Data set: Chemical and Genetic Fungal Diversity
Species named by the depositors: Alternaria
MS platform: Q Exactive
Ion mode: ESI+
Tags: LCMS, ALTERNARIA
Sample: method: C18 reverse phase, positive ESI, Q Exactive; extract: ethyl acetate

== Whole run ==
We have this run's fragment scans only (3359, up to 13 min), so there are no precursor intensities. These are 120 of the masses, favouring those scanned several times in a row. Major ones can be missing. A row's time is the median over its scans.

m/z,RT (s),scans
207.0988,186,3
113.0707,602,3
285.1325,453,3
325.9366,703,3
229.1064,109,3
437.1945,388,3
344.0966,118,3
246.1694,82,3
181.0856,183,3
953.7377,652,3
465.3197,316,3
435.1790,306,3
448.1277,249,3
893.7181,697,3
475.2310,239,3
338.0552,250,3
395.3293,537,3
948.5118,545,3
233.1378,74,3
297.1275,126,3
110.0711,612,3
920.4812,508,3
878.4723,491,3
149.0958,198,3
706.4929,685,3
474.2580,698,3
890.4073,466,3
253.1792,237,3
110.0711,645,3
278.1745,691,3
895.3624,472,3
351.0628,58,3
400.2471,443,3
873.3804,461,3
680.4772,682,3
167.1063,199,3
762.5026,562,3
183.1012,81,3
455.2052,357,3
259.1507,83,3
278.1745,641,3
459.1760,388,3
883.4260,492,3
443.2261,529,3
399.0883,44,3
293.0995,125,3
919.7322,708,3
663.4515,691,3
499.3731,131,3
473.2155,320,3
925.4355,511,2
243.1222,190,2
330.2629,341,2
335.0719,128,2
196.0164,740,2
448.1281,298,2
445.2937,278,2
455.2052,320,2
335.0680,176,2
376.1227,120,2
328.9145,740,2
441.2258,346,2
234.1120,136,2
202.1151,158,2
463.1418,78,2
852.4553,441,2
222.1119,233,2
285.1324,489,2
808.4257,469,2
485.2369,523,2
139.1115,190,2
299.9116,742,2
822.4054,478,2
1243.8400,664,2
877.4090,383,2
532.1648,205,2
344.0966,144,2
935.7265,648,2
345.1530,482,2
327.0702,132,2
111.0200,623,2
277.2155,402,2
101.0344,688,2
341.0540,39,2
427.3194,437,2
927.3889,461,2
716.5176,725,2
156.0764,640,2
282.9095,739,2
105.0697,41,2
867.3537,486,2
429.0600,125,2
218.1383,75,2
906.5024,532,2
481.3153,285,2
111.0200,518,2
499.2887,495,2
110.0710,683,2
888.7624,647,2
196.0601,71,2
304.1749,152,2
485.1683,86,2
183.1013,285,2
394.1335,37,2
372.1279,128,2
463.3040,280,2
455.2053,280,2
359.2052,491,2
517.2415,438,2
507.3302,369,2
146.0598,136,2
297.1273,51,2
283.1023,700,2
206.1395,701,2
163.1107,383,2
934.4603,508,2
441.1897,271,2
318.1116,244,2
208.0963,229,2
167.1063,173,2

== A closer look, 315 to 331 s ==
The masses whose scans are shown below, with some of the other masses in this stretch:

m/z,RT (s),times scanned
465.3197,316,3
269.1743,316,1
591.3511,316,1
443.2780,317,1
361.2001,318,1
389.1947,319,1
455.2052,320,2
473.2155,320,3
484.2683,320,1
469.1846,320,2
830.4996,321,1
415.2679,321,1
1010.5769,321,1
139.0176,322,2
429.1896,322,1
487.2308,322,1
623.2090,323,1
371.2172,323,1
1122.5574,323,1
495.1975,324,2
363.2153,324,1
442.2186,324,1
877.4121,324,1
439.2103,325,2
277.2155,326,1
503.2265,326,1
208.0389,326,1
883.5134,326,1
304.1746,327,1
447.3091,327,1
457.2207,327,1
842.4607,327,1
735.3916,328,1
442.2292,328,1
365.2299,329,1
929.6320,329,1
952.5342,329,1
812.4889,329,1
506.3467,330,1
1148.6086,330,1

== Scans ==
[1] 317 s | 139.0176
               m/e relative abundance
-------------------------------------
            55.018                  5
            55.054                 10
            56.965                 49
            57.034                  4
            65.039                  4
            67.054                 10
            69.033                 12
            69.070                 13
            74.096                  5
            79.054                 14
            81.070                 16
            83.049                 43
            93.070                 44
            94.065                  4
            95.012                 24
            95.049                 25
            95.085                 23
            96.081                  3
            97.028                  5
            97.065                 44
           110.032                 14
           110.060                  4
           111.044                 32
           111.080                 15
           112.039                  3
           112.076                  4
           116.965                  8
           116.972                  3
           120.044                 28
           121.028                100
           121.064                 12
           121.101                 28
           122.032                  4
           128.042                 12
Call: Reads as calcium adduct ion (CaC4H7N2O+). A better scan would help confirm this. Confidence 0.77.

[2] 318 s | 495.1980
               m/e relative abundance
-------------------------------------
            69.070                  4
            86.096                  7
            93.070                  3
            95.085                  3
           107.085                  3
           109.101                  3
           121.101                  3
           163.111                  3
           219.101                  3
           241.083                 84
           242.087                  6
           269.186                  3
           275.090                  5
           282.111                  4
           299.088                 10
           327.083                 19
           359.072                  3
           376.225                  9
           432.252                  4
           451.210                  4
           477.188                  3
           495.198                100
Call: Best ion formula, uncertain: C26H32NaO8+. Confidence 0.84.
Peaks: 495.198 C26H32NaO8+ (precursor) | 451.210 C25H32NaO6+ | 327.083 C16H16NaO6+ | 299.088 C15H16NaO5+ | 275.090 C15H15O5+ | 241.083 C13H14NaO3+ | 121.101 C9H13+ | 93.070 C7H9+ | 69.070 C5H9+

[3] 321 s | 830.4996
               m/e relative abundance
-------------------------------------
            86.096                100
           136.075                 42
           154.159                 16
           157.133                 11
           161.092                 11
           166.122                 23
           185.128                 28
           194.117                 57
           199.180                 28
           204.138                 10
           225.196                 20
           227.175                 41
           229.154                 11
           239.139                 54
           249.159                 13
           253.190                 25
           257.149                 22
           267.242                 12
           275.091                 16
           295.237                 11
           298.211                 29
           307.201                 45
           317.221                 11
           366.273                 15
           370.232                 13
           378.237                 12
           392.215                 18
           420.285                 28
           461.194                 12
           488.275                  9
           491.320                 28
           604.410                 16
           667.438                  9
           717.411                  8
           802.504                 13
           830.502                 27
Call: C42H68N7O10+; most likely C42H67N7O10 as [M+H]+. No structure assigned. Confidence 0.98.
Peaks: 830.502 C42H68N7O10+ (precursor) | 802.504 C41H68N7O9+ | 604.410 C37H54N3O4+ | 488.275 C26H38N3O6+ | 378.237 C20H32N3O4+ | 370.232 C18H32N3O5+ | 317.221 C19H29N2O2+ | 307.201 C17H27N2O3+ | 298.211 C15H28N3O3+ | 295.237 C17H31N2O2+ | 275.091 C15H15O5+ | 267.242 C16H31N2O+ | 257.149 C12H21N2O4+ | 253.190 C14H25N2O2+ | 249.159 C14H21N2O2+ | 239.139 C12H19N2O3+ | 229.154 C11H21N2O3+ | 227.175 C12H23N2O2+ | 225.196 C13H25N2O+ | 204.138 C13H18NO+ | 199.180 C11H23N2O+ | 194.117 C11H16NO2+ | 185.128 C9H17N2O2+ | 166.122 C10H16NO+ | 161.092 C6H13N2O3+ | 157.133 C8H17N2O+ | 154.159 C10H20N+ | 136.075 C8H10NO+ | 86.096 C5H12N+

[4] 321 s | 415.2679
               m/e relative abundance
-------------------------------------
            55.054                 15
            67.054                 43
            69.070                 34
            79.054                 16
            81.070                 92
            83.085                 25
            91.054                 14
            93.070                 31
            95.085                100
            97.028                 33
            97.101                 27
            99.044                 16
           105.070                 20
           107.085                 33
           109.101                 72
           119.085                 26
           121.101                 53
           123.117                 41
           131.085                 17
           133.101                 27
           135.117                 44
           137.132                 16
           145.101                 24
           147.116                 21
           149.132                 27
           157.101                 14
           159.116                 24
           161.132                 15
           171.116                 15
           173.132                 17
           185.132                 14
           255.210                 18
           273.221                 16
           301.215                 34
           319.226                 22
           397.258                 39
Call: C22H39O7+; most likely C22H38O7 as [M+H]+. No structure assigned. Confidence 0.80.
Peaks: 397.258 C22H37O6+ | 319.226 C20H31O3+ | 301.215 C20H29O2+ | 273.221 C19H29O+ | 255.210 C19H27+ | 185.132 C14H17+ | 173.132 C13H17+ | 171.116 C13H15+ | 161.132 C12H17+ | 159.116 C12H15+ | 157.101 C12H13+ | 149.132 C11H17+ | 147.116 C11H15+ | 145.101 C11H13+ | 137.132 C10H17+ | 135.117 C10H15+ | 133.101 C10H13+ | 131.085 C10H11+ | 123.117 C9H15+ | 121.101 C9H13+ | 119.085 C9H11+ | 109.101 C8H13+ | 107.085 C8H11+ | 105.070 C8H9+ | 99.044 C5H7O2+ | 97.101 C7H13+ | 97.028 C5H5O2+ | 95.085 C7H11+ | 93.070 C7H9+ | 91.054 C7H7+ | 83.085 C6H11+ | 81.070 C6H9+ | 79.054 C6H7+ | 69.070 C5H9+ | 67.054 C5H7+ | 55.054 C4H7+

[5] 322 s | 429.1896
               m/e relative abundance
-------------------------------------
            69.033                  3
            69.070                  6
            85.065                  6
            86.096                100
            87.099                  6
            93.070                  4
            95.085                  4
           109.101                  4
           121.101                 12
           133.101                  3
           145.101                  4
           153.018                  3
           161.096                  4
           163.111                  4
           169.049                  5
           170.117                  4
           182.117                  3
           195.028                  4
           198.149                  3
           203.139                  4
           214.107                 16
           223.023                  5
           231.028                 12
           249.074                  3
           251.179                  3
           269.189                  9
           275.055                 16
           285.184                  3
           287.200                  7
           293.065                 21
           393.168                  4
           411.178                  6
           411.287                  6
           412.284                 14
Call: Fragments with one fitting formula: 121.101 C9H13+, 86.096 C5H12N+, 85.065 C5H9O+, 69.070 C5H9+. Commonly read as 86.096 (leucine or isoleucine immonium), though other structures fit. Formula: undetermined. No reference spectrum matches.

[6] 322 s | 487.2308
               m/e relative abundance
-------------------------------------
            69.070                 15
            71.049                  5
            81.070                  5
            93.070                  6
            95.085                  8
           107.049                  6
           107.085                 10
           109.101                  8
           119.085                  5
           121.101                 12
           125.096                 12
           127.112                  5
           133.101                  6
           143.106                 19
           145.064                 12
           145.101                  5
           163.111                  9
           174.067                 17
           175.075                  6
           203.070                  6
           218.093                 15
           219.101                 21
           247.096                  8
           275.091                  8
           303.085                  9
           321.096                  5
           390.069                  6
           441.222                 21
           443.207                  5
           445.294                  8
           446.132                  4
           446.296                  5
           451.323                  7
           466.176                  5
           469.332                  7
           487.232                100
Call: Best ion formula, uncertain: C27H35O8+. Confidence 0.65.
Peaks: 487.232 C27H35O8+ (precursor) | 321.096 C16H17O7+ | 303.085 C16H15O6+ | 275.091 C15H15O5+ | 247.096 C14H15O4+ | 219.101 C13H15O3+ | 218.093 C13H14O3+• | 203.070 C12H11O3+ | 175.075 C11H11O2+ | 174.067 C11H10O2+• | 163.111 C11H15O+ | 145.101 C11H13+ | 145.064 C10H9O+ | 143.106 C8H15O2+ | 133.101 C10H13+ | 127.112 C8H15O+ | 125.096 C8H13O+ | 121.101 C9H13+ | 119.085 C9H11+ | 109.101 C8H13+ | 107.085 C8H11+ | 107.049 C7H7O+ | 95.085 C7H11+ | 93.070 C7H9+ | 81.070 C6H9+ | 71.049 C4H7O+ | 69.070 C5H9+

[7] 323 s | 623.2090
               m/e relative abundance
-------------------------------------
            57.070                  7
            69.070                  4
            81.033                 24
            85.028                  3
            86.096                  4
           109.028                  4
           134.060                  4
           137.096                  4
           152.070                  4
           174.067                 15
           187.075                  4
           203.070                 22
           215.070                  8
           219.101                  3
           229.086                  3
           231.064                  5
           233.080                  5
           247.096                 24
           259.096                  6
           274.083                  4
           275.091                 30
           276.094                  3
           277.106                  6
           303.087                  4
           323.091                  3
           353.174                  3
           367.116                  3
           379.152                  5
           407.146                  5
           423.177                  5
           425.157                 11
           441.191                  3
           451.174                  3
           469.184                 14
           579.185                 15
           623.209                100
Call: Fragments with one fitting formula: 152.070 C8H10NO2+, 137.096 C9H13O+, 109.028 C6H5O2+, 86.096 C5H12N+, 85.028 C4H5O2+, 81.033 C5H5O+, 69.070 C5H9+, 57.070 C4H9+. Formula: undetermined. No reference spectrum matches.

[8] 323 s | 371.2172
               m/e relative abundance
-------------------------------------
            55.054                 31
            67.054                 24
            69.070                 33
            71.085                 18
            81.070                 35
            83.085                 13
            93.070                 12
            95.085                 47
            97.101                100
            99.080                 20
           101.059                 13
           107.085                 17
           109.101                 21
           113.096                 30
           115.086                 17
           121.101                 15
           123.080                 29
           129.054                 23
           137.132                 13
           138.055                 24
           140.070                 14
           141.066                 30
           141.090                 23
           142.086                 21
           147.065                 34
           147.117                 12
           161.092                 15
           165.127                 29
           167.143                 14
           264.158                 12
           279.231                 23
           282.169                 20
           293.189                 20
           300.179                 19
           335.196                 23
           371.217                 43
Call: C21H32NaO4+; most likely C21H32O4 as [M+Na]+. No structure assigned. A better scan would help confirm this. Confidence 0.75.
Peaks: 371.217 C21H32NaO4+ (precursor) | 293.189 C21H25O+ | 279.231 C18H31O2+ | 167.143 C11H19O+ | 165.127 C11H17O+ | 147.117 C11H15+ | 147.065 C6H11O4+ | 141.090 C8H13O2+ | 137.132 C10H17+ | 129.054 C6H9O3+ | 123.080 C8H11O+ | 121.101 C9H13+ | 113.096 C7H13O+ | 109.101 C8H13+ | 107.085 C8H11+ | 101.059 C5H9O2+ | 99.080 C6H11O+ | 97.101 C7H13+ | 95.085 C7H11+ | 93.070 C7H9+ | 83.085 C6H11+ | 81.070 C6H9+ | 71.085 C5H11+ | 69.070 C5H9+ | 67.054 C5H7+ | 55.054 C4H7+

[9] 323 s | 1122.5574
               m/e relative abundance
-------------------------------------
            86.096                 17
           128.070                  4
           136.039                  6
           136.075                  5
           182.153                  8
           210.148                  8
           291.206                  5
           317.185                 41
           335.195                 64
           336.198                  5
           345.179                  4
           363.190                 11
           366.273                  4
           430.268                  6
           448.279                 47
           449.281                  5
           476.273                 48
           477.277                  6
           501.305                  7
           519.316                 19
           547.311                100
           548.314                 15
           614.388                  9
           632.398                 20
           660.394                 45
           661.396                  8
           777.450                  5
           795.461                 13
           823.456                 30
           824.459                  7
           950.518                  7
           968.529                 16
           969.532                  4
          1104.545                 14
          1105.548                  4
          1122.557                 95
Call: Neutral losses: H2O to 1104.545. Fragments with one fitting formula: 136.075 C8H10NO+, 86.096 C5H12N+. Commonly read as 86.096 (leucine or isoleucine immonium), though other structures fit. Formula: undetermined. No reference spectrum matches.

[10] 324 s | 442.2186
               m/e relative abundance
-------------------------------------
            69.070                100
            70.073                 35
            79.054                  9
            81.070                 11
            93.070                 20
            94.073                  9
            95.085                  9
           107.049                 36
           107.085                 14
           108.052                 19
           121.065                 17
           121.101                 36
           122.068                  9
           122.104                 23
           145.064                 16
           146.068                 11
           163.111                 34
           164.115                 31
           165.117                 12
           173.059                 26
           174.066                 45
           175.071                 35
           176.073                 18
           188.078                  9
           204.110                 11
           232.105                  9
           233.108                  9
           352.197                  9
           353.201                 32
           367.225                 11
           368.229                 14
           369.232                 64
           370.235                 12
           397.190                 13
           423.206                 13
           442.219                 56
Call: Fragments with one fitting formula: 163.111 C11H15O+, 121.101 C9H13+, 121.065 C8H9O+, 107.085 C8H11+, 107.049 C7H7O+, 95.085 C7H11+, 93.070 C7H9+, 81.070 C6H9+, 79.054 C6H7+, 69.070 C5H9+. Formula: undetermined. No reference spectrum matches.

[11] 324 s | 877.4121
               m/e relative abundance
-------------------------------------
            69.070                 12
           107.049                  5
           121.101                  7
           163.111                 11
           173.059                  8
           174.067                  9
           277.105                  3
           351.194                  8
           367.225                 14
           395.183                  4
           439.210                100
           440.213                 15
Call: Best ion formula, uncertain: C52H61O12+. This ion alone may not settle the call. Confidence 0.77.
Peaks: 439.210 C26H31O6+ | 367.225 C24H31O3+ | 351.194 C23H27O3+ | 173.059 C11H9O2+ | 163.111 C11H15O+ | 121.101 C9H13+ | 107.049 C7H7O+ | 69.070 C5H9+

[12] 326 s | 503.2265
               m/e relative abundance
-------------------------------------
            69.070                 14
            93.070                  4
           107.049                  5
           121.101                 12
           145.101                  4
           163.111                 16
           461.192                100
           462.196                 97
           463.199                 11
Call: Fragments with one fitting formula: 163.111 C11H15O+, 121.101 C9H13+, 107.049 C7H7O+, 69.070 C5H9+. Formula: undetermined. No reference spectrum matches.

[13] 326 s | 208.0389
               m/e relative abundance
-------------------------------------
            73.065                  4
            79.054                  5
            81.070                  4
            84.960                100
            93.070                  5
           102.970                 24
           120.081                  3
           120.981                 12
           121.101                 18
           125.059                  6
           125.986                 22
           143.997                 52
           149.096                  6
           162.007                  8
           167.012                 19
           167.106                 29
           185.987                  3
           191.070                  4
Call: Reads as calcium adduct ion (CaC7H10N3O2+). Confidence 0.63.

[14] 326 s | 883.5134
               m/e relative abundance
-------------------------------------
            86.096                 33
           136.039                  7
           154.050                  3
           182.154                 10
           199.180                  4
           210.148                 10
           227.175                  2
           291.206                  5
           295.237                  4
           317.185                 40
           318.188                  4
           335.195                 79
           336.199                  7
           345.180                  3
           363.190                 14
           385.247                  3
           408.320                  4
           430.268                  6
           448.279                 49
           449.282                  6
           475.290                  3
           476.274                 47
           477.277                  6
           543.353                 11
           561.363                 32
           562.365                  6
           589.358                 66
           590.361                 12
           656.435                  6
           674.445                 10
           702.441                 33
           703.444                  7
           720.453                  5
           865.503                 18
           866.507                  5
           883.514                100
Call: Neutral losses: H2O to 865.503. Fragments with one fitting formula: 86.096 C5H12N+. Commonly read as 86.096 (leucine or isoleucine immonium), though other structures fit. Formula: undetermined. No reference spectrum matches.

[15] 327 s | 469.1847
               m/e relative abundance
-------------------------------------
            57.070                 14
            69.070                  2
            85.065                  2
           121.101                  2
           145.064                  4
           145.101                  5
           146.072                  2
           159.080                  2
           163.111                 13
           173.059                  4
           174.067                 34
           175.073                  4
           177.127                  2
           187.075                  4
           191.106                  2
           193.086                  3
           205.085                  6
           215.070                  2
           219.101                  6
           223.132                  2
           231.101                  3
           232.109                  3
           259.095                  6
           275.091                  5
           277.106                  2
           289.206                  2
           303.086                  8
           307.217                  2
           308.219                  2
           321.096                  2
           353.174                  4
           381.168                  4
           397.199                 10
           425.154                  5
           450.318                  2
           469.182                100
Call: Best ion formula, uncertain: C26H29O8+. A better scan would help confirm this. Confidence 0.88.
Peaks: 469.182 C26H29O8+ (precursor) | 397.199 C24H29O5+ | 381.168 C23H25O5+ | 353.174 C22H25O4+ | 321.096 C16H17O7+ | 303.086 C16H15O6+ | 277.106 C15H17O5+ | 275.091 C15H15O5+ | 259.095 C15H15O4+ | 231.101 C14H15O3+ | 223.132 C13H19O3+ | 219.101 C13H15O3+ | 215.070 C13H11O3+ | 205.085 C12H13O3+ | 193.086 C11H13O3+ | 191.106 C12H15O2+ | 187.075 C12H11O2+ | 177.127 C12H17O+ | 174.067 C11H10O2+• | 173.059 C11H9O2+ | 163.111 C11H15O+ | 159.080 C11H11O+ | 145.101 C11H13+ | 145.064 C10H9O+ | 121.101 C9H13+ | 85.065 C5H9O+ | 69.070 C5H9+ | 57.070 C4H9+

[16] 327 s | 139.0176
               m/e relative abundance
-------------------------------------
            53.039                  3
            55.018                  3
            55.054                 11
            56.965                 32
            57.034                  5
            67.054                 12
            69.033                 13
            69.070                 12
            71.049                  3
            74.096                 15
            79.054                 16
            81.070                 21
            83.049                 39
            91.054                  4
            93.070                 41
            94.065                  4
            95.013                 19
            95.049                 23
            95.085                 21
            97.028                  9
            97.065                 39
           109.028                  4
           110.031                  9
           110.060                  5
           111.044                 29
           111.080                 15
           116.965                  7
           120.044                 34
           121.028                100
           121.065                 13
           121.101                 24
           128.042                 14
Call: Reads as calcium adduct ion (CaC4H7N2O+). A better scan would help confirm this. Confidence 0.77.

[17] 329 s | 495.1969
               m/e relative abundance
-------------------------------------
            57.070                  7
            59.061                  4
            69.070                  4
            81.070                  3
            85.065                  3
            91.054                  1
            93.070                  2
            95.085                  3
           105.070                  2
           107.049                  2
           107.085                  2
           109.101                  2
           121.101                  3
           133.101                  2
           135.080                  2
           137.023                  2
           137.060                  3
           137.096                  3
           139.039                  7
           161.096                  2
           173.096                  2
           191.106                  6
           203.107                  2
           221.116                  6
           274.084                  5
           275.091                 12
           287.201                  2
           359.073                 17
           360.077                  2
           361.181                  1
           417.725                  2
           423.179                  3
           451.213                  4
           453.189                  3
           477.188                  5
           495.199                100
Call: Best ion formula, uncertain: C26H32NaO8+. Confidence 0.60.
Peaks: 495.199 C26H32NaO8+ (precursor) | 477.188 C26H30NaO7+ | 423.179 C25H27O6+ | 359.073 C16H16NaO8+ | 287.201 C19H27O2+ | 275.091 C15H15O5+ | 274.084 C15H14O5+• | 221.116 C13H17O3+ | 203.107 C13H15O2+ | 191.106 C12H15O2+ | 173.096 C12H13O+ | 161.096 C11H13O+ | 139.039 C7H7O3+ | 137.096 C9H13O+ | 137.060 C8H9O2+ | 137.023 C7H5O3+ | 135.080 C9H11O+ | 133.101 C10H13+ | 121.101 C9H13+ | 109.101 C8H13+ | 107.085 C8H11+ | 107.049 C7H7O+ | 105.070 C8H9+ | 95.085 C7H11+ | 93.070 C7H9+ | 91.054 C7H7+ | 85.065 C5H9O+ | 81.070 C6H9+ | 69.070 C5H9+ | 57.070 C4H9+

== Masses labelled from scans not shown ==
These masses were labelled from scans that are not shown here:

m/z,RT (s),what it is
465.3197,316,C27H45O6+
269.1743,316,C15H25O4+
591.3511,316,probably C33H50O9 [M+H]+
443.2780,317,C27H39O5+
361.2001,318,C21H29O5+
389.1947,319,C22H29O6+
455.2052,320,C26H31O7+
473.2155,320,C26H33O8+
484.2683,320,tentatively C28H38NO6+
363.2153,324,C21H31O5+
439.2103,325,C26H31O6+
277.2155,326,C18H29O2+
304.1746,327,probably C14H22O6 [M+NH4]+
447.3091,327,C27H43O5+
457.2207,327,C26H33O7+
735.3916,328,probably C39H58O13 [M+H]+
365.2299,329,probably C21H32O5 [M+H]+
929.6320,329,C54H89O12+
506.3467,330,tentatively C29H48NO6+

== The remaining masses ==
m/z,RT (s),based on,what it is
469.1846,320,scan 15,tentatively C26H29O8+
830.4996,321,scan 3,probably C42H67N7O10 [M+H]+
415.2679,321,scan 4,probably C22H38O7 [M+H]+
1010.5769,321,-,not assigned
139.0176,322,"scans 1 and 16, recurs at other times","probably a calcium adduct ion (perhaps background, or a peak's tail)"
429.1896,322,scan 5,not assigned
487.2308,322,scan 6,tentatively C27H35O8+
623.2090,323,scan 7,not assigned
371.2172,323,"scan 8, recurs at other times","probably C21H32O4 [M+Na]+ (perhaps background, or a peak's tail)"
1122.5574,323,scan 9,not assigned
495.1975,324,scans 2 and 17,tentatively C26H32NaO8+
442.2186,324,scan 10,not assigned
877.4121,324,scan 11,tentatively C52H61O12+
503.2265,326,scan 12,not assigned
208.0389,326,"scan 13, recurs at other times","probably a calcium adduct ion (perhaps background, or a peak's tail)"
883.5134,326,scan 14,not assigned
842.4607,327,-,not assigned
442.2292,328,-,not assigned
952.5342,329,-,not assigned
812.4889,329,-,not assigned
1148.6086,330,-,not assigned